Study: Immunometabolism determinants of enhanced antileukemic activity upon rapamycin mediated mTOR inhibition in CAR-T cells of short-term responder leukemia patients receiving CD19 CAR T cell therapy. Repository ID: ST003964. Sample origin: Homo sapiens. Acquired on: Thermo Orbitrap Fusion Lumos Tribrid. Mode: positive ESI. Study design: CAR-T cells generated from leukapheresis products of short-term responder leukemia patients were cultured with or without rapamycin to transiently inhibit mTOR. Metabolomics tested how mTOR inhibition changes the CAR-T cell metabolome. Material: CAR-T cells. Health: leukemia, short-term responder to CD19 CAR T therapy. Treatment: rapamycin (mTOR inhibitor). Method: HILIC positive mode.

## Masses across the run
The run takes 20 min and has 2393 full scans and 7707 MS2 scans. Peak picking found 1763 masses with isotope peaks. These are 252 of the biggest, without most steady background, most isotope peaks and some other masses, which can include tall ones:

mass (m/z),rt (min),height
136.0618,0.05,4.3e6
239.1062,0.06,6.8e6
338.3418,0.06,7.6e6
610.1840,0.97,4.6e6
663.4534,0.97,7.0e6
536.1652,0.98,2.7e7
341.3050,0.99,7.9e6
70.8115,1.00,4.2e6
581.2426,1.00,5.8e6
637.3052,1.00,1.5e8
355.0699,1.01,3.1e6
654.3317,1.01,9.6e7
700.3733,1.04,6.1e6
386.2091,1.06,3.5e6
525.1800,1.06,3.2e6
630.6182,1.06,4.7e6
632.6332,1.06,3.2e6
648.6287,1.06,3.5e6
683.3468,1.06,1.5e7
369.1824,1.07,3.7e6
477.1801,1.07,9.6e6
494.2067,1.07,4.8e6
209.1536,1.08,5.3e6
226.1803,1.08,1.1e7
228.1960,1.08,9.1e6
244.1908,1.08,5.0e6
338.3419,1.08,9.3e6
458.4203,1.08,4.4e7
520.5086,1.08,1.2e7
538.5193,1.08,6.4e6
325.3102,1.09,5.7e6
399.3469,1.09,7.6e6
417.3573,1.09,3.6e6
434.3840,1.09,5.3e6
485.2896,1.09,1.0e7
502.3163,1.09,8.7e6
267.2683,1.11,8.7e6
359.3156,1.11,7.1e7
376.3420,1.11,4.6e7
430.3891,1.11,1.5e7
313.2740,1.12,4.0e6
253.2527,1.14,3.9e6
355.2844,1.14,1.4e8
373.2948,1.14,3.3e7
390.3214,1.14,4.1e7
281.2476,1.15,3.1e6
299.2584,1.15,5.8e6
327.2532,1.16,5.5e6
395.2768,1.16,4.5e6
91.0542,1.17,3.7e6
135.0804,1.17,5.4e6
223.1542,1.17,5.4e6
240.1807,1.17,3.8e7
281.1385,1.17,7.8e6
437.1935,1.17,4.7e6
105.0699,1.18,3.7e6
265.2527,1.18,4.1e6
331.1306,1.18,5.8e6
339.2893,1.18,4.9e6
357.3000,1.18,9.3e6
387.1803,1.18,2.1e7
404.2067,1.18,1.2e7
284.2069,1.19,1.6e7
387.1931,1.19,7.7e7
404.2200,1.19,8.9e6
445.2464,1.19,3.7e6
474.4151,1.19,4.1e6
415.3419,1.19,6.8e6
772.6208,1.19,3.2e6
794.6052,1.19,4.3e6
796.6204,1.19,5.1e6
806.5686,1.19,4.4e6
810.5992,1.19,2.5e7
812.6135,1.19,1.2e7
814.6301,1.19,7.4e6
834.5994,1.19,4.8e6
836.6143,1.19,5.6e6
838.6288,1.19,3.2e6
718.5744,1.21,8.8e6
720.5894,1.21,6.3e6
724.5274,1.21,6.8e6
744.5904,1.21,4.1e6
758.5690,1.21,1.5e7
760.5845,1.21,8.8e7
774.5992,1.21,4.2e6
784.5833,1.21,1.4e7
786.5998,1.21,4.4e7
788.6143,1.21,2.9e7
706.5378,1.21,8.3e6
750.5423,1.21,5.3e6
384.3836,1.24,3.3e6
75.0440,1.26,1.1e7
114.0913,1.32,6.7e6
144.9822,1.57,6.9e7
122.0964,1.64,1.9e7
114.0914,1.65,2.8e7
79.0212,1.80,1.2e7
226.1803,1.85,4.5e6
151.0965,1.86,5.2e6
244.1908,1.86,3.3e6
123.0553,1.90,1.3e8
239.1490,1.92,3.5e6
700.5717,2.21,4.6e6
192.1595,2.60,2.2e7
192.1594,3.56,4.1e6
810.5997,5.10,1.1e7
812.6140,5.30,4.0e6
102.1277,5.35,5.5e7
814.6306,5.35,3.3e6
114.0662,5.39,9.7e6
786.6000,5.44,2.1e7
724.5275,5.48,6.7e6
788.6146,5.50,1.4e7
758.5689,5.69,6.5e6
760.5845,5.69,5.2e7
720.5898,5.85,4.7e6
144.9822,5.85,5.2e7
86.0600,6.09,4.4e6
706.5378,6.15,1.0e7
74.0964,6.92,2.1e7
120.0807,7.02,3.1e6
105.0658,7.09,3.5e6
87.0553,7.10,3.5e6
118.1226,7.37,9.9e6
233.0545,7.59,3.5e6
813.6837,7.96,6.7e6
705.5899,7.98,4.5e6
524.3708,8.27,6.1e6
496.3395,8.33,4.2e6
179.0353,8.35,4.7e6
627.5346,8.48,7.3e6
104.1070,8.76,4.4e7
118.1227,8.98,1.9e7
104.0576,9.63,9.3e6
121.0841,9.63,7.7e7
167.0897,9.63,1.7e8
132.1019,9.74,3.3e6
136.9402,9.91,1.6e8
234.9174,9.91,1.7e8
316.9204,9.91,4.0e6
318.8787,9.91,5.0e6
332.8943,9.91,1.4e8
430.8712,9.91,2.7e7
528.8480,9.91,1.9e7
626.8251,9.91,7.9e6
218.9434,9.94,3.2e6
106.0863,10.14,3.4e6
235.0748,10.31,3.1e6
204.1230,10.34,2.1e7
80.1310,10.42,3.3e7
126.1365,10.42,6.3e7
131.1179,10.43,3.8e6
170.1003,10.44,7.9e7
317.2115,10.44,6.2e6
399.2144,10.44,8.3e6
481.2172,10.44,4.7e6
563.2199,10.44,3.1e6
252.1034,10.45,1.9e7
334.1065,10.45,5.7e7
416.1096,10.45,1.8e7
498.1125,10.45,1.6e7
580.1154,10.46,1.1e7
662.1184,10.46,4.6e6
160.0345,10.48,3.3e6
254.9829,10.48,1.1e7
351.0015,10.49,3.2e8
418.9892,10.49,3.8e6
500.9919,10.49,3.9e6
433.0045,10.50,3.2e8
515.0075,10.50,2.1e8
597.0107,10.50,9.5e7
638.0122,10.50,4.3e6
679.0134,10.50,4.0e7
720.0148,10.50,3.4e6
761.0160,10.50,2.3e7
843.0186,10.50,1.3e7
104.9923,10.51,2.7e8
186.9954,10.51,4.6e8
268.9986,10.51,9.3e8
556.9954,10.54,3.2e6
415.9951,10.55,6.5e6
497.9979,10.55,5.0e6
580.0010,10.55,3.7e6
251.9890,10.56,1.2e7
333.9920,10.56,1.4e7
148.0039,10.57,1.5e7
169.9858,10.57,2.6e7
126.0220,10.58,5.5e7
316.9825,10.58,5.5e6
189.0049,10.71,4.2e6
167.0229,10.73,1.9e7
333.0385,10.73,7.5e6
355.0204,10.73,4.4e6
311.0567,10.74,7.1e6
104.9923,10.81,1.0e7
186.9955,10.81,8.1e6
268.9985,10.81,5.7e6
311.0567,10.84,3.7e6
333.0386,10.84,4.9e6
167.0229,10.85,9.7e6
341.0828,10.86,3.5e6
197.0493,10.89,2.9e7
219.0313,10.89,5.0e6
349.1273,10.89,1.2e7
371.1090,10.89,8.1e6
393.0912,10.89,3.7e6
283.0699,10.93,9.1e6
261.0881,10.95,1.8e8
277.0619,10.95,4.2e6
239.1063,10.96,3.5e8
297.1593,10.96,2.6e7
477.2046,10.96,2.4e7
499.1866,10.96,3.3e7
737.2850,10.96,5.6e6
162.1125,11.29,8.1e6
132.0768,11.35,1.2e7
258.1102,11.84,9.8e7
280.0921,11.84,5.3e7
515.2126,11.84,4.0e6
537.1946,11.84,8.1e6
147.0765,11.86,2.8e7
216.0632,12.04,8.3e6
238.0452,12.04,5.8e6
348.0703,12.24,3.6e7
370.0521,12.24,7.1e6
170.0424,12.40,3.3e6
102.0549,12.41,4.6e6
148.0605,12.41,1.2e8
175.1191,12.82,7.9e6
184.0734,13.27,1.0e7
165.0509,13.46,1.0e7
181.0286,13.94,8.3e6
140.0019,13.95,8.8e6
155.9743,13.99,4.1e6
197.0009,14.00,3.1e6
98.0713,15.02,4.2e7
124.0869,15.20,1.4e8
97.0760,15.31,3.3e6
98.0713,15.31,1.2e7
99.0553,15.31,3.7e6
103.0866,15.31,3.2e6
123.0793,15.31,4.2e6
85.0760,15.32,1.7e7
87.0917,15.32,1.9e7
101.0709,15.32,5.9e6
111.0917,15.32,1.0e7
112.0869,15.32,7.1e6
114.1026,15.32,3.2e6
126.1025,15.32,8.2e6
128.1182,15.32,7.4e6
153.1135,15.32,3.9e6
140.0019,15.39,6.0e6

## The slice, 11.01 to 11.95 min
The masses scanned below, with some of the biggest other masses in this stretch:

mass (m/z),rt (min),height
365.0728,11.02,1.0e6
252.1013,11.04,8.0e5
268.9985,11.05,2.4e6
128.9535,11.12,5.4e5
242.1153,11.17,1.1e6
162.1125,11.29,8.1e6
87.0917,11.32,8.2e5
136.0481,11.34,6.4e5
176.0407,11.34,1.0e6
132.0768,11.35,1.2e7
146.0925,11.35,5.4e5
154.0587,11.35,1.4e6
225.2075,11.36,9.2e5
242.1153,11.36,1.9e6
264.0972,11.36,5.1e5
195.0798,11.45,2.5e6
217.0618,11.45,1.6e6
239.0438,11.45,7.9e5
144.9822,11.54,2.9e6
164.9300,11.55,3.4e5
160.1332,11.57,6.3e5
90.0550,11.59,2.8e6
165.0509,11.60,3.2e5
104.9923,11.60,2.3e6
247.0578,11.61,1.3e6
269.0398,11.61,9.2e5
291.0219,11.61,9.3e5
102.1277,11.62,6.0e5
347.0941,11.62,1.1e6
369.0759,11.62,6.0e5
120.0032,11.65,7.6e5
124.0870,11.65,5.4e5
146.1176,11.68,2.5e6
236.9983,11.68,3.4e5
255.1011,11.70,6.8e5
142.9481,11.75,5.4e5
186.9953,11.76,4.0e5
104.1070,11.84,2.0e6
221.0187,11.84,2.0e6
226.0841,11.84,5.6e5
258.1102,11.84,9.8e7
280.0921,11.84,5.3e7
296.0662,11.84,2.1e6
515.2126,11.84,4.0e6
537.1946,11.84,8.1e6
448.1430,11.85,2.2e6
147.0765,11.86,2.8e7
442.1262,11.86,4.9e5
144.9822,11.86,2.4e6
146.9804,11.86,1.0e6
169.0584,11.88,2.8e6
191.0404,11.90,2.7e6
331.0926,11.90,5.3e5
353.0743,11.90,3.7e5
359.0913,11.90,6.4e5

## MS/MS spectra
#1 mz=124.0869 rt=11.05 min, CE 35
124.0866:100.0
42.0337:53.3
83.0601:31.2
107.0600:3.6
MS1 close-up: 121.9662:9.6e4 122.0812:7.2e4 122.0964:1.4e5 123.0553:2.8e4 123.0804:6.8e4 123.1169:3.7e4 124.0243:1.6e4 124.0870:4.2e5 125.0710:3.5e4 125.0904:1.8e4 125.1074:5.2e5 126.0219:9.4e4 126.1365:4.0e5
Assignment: The ion is C6H10N3+.
Assigned peaks:
m/z 124.0866 C6H10N3+ precursor
m/z 107.0600 C6H7N2+ loss of NH3
m/z 83.0601 C4H7N2+ loss of C2H3N
m/z 42.0337 C2H4N+ loss of C4H6N2

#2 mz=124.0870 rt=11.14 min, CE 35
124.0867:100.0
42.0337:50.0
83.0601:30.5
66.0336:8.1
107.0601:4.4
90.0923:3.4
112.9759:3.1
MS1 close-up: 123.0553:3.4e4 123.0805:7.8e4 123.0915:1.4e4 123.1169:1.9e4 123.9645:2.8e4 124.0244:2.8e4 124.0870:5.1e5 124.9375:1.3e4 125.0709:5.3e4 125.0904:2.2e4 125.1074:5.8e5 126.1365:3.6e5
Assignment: The ion is C6H10N3+.
Assigned peaks:
m/z 124.0867 C6H10N3+ precursor
m/z 107.0601 C6H7N2+ loss of NH3
m/z 83.0601 C4H7N2+ loss of C2H3N
m/z 66.0336 C4H4N+ loss of C2H6N2
m/z 42.0337 C2H4N+ loss of C4H6N2

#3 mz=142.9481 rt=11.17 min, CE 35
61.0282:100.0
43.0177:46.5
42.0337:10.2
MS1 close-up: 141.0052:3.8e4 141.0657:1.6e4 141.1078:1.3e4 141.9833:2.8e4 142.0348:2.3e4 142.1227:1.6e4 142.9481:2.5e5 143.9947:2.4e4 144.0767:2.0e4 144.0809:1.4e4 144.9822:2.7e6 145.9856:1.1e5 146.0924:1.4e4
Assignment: Unknown.

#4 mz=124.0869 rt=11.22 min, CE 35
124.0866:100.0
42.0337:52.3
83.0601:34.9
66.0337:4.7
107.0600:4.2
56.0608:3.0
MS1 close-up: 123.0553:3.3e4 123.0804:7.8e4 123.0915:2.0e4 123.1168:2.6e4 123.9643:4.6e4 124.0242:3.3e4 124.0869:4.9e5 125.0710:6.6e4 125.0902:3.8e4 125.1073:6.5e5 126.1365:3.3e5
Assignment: The ion is C6H10N3+.
Assigned peaks:
m/z 124.0866 C6H10N3+ precursor
m/z 107.0600 C6H7N2+ loss of NH3
m/z 83.0601 C4H7N2+ loss of C2H3N
m/z 66.0337 C4H4N+ loss of C2H6N2
m/z 42.0337 C2H4N+ loss of C4H6N2

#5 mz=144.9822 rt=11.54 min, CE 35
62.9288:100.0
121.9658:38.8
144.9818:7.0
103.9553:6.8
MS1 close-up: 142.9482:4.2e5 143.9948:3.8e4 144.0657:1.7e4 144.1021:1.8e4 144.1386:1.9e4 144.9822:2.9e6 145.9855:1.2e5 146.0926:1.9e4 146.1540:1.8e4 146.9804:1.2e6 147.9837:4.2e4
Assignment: Reads as inorganic or metal-containing ion.

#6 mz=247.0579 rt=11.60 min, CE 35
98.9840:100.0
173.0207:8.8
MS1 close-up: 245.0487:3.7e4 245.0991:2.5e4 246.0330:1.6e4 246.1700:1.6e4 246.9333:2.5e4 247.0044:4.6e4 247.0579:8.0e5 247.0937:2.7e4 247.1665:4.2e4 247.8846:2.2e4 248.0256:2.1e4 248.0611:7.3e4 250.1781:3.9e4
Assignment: Likely glycero-3-phospho-(1'-glycerol), O=P(O)(OCC(O)CO)OCC(O)CO (C6H15O8P, [M+H]+).
Assigned peaks:
m/z 173.0207 C3H10O6P+ loss of C3H6O2
m/z 98.9840 H4O4P+
Candidates for C6H15O8P [M+H]+, with the chance of each:
glycero-3-phospho-(1'-glycerol), O=P(O)(OCC(O)CO)OCC(O)CO (72%)
O=P(O)(OCC(O)CO)OC(CO)CO (4%)
not listed (24%)

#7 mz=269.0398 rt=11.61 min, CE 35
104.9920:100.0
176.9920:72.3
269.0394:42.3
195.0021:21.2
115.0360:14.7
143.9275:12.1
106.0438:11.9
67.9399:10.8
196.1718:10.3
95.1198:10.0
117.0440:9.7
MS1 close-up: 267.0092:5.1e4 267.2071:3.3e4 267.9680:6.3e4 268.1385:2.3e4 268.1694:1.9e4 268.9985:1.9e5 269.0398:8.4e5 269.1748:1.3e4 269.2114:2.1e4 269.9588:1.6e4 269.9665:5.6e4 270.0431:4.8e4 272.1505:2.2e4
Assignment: Comes out with scan 6, and the two masses fit one molecule, C6H15O8P, as [M+H]+ there and [M+Na]+ here. So this ion is probably C6H15NaO8P+.

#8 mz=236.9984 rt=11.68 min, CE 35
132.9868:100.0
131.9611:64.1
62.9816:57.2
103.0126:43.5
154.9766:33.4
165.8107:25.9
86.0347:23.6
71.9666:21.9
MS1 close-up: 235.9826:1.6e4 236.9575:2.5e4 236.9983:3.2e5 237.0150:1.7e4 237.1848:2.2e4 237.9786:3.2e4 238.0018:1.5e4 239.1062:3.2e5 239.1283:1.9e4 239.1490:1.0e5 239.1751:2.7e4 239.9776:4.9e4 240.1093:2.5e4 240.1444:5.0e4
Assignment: Reads as inorganic or metal-containing ion.

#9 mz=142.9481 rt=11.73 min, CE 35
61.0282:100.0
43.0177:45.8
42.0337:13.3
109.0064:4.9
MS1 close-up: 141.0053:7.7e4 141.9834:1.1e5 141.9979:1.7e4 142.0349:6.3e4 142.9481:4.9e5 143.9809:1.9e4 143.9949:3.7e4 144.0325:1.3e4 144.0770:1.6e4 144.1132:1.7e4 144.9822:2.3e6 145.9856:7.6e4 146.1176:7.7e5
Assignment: No annotation.

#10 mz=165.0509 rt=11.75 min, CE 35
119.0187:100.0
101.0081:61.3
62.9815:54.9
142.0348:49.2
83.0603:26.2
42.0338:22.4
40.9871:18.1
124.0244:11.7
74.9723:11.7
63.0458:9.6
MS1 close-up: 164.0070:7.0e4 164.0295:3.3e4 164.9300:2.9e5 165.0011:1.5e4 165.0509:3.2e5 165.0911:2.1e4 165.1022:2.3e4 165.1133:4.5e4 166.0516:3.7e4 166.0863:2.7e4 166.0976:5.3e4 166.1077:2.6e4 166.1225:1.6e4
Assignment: Reads as magnesium adduct ion (MgC6H9N2O2+). The spectrum may be mixed.

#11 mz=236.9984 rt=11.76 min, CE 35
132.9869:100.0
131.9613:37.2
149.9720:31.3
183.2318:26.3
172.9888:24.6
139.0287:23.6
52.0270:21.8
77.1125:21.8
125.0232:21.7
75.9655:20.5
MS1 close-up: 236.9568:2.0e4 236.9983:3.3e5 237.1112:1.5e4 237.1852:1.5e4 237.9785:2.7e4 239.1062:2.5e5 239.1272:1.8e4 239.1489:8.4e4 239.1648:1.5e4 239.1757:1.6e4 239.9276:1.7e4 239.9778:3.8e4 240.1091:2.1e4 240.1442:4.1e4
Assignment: Reads as inorganic or metal-containing ion. A better scan would help confirm this.

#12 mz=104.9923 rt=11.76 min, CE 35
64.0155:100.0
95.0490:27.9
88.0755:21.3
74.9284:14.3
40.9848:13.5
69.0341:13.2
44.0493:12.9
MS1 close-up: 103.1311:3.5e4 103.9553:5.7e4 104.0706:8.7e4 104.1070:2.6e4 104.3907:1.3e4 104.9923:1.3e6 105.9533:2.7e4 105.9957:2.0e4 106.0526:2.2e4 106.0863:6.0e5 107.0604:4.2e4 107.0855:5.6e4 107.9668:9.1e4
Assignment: Unassigned.

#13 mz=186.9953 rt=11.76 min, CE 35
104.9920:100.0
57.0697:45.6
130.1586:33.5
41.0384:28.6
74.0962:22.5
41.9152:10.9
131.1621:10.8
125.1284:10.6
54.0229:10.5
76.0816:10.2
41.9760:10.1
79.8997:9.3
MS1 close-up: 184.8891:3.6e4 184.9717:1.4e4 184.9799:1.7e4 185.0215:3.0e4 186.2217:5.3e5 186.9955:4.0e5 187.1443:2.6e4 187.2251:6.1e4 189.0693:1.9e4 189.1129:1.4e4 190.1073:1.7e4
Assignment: Unassigned.

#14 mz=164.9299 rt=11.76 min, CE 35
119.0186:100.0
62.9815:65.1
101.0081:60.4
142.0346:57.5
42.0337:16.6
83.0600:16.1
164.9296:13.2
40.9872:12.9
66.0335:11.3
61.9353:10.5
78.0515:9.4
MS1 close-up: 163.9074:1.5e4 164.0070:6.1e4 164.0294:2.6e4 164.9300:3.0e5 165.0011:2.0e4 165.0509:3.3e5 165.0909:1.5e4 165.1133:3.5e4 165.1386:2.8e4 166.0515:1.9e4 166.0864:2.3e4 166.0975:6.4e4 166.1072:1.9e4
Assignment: Unassigned. The spectrum may be mixed.

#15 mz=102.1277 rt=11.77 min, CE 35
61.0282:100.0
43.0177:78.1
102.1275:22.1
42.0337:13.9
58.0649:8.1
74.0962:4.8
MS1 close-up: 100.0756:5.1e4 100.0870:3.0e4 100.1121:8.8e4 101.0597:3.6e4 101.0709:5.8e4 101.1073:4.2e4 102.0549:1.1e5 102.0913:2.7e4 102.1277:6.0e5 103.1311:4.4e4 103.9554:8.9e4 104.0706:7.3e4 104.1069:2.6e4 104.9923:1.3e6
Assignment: The ion is C6H16N+. Some main peaks are unassigned, so the spectrum may be mixed.

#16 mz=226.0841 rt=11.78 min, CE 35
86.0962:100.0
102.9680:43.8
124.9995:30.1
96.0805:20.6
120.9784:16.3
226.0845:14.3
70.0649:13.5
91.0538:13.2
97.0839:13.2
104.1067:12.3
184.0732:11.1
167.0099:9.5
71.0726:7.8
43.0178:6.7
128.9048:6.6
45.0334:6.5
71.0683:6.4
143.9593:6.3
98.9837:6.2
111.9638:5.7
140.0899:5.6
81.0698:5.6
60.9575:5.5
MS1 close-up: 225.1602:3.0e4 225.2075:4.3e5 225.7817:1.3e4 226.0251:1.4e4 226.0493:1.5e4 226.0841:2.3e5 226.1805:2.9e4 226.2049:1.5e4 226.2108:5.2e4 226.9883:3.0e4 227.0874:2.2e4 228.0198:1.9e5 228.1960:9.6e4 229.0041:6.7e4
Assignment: Ion formula probably C7H17NO5P+.
Assigned peaks:
m/z 226.0845 C7H17NO5P+ precursor
m/z 184.0732 C5H15NO4P+ loss of C2H2O
m/z 167.0099 C4H8O5P+ loss of C3H9N
m/z 124.9995 C2H6O4P+
m/z 104.1067 C5H14NO+
m/z 98.9837 H4O4P+
m/z 96.0805 C6H10N+
m/z 91.0538 C7H7+
m/z 86.0962 C5H12N+
m/z 81.0698 C6H9+
m/z 70.0649 C4H8N+
m/z 45.0334 C2H5O+
m/z 43.0178 C2H3O+
Candidates for C7H17NO5P [M]+, with the chance of each:
2-[acetyloxy(hydroxy)phosphoryl]oxyethyl-trimethylazanium, CC(=O)OP(=O)(O)OCC[N+](C)(C)C (11%)
2-[hydroxy(2-oxoethoxy)phosphoryl]oxyethyl-trimethylazanium, C[N+](C)(C)CCOP(=O)(O)OCC=O (8%)
not listed (81%)

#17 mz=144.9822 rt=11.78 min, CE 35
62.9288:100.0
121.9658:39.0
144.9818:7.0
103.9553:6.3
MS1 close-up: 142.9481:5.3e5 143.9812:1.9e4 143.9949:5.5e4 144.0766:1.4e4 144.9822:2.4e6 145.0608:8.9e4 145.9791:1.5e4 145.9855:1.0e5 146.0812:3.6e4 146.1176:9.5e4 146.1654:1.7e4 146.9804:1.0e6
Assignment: Reads as inorganic or metal-containing ion.

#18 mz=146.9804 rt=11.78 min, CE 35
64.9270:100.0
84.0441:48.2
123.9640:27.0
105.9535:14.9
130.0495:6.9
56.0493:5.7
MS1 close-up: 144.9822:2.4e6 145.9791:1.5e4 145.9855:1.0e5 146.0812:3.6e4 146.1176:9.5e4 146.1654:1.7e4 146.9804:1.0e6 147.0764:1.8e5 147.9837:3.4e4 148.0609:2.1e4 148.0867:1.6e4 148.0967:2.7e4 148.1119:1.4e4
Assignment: Reads as inorganic or metal-containing ion. A better scan would help confirm this.

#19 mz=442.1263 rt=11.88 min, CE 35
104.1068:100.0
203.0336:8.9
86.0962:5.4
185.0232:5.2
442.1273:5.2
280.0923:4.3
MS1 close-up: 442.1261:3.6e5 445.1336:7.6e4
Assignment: Low-mass fragments fit 104.1068 C5H14NO+, 86.0962 C5H12N+.

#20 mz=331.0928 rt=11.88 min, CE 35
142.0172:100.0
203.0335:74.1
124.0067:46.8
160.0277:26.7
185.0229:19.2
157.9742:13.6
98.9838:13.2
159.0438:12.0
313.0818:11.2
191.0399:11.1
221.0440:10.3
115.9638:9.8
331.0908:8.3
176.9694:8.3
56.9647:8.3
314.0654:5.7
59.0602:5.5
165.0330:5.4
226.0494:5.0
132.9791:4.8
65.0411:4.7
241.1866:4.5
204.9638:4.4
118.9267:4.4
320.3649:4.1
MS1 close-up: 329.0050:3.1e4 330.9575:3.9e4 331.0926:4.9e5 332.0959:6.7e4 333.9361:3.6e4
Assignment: Losses from the precursor: H2O to 313.0818. Low-mass fragments fit 59.0602 C2H7N2+.

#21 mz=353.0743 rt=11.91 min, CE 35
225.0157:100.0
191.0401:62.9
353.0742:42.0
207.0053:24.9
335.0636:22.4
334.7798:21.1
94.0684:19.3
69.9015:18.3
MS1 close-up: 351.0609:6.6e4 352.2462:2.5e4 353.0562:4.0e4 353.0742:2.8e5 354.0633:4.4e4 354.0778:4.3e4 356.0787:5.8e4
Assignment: Losses from the precursor: H2O to 335.0636. Tentative formulas, best first: C16H14N2NaO6+, score 0.58. Top candidate: [M+Na]+ of C16H14N2O6. Under C16H14N2NaO6+: fragment formulas: 335.0636 C16H12N2NaO5+, 225.0157 C11H6NaO4+.

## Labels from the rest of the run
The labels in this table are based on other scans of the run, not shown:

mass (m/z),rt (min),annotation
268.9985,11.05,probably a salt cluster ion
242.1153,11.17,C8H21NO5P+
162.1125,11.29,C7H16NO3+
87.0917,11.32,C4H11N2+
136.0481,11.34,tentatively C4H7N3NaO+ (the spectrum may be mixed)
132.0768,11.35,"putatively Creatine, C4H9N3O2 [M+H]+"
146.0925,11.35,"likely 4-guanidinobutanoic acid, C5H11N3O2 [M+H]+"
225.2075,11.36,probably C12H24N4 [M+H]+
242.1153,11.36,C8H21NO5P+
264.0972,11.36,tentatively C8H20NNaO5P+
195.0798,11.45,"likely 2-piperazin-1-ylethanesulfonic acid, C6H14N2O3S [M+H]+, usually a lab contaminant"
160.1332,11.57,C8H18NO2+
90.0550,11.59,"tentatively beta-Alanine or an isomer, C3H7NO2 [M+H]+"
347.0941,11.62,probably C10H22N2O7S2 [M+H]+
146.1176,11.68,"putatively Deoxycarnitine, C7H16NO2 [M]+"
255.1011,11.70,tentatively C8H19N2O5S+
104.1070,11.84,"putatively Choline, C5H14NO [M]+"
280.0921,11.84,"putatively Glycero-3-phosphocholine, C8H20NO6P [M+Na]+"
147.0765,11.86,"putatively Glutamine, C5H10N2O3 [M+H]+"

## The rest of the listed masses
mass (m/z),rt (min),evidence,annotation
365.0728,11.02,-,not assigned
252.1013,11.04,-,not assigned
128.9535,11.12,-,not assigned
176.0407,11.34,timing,probably [M+2Na-H]+ of the molecule that gives 132.0768 (putatively Creatine)
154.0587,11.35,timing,probably [M+Na]+ of the molecule that gives 132.0768 (putatively Creatine)
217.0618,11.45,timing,"probably [M+Na]+ of the molecule that gives 195.0798 (likely 2-piperazin-1-ylethanesulfonic acid), usually a lab contaminant"
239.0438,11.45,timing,"probably [M+2Na-H]+ of the molecule that gives 195.0798 (likely 2-piperazin-1-ylethanesulfonic acid), usually a lab contaminant"
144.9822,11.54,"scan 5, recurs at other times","probably an inorganic or metal-containing ion (perhaps background, or a peak's tail)"
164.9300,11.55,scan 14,not assigned
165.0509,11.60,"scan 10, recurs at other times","probably a magnesium adduct ion (perhaps background, or a peak's tail)"
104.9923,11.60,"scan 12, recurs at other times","not assigned (perhaps background, or a peak's tail)"
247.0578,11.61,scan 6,"likely glycero-3-phospho-(1'-glycerol), C6H15O8P [M+H]+"
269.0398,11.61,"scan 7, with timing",probably [M+Na]+ of the molecule that gives 247.0578 (likely glycero-3-phospho-(1'-glycerol))
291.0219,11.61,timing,probably [M+2Na-H]+ of the molecule that gives 247.0578 (likely glycero-3-phospho-(1'-glycerol))
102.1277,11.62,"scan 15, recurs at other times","probably C6H16N+ (the spectrum may be mixed) (perhaps background, or a peak's tail)"
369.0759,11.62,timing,probably [M+Na]+ of the molecule that gives 347.0941 (C10H22N2O7S2)
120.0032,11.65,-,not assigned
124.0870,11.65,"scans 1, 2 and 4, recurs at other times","C6H10N3+ (perhaps background, or a peak's tail)"
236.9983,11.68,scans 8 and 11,probably an inorganic or metal-containing ion
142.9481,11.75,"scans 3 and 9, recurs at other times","not assigned (perhaps background, or a peak's tail)"
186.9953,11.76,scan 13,not assigned
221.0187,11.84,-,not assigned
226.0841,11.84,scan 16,tentatively C7H17NO5P+
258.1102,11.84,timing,probably [M+H]+ of the molecule that gives 280.0921 (putatively Glycero-3-phosphocholine)
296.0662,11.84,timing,probably [M+K]+ of the molecule that gives 280.0921 (putatively Glycero-3-phosphocholine)
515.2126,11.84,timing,probably [2M+H]+ of the molecule that gives 280.0921 (putatively Glycero-3-phosphocholine)
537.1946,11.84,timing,probably [2M+Na]+ of the molecule that gives 280.0921 (putatively Glycero-3-phosphocholine)
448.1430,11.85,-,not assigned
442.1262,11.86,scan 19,not assigned
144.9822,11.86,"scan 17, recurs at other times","probably an inorganic or metal-containing ion (perhaps background, or a peak's tail)"
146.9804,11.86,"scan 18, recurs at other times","probably an inorganic or metal-containing ion (perhaps background, or a peak's tail)"
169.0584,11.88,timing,probably [M+Na]+ of the molecule that gives 147.0765 (putatively Glutamine)
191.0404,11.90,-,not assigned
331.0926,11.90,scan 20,not assigned
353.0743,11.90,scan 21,not assigned
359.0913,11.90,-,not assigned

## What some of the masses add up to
- At 11.35 min, 3 masses probably come from one molecule, putatively Creatine (C4H9N3O2): 132.0768 [M+H]+, 154.0587 [M+Na]+ and 176.0407 [M+2Na-H]+.
- At 11.45 min, 3 masses probably come from one molecule, likely 2-piperazin-1-ylethanesulfonic acid (C6H14N2O3S), usually a lab contaminant: 195.0798 [M+H]+, 217.0618 [M+Na]+ and 239.0438 [M+2Na-H]+.
- At 11.61 min, 3 masses probably come from one molecule, likely glycero-3-phospho-(1'-glycerol) (C6H15O8P): 247.0578 [M+H]+, 269.0398 [M+Na]+ and 291.0219 [M+2Na-H]+.
- At 11.62 min, 2 masses probably come from one molecule, C10H22N2O7S2: 347.0941 [M+H]+ and 369.0759 [M+Na]+.
- At 11.84 min, 5 masses probably come from one molecule, putatively Glycero-3-phosphocholine (C8H20NO6P): 280.0921 [M+Na]+, 258.1102 [M+H]+, 296.0662 [M+K]+, 515.2126 [2M+H]+ and 537.1946 [2M+Na]+.
- At 11.86 min, 2 masses probably come from one molecule, putatively Glutamine (C5H10N2O3): 147.0765 [M+H]+ and 169.0584 [M+Na]+.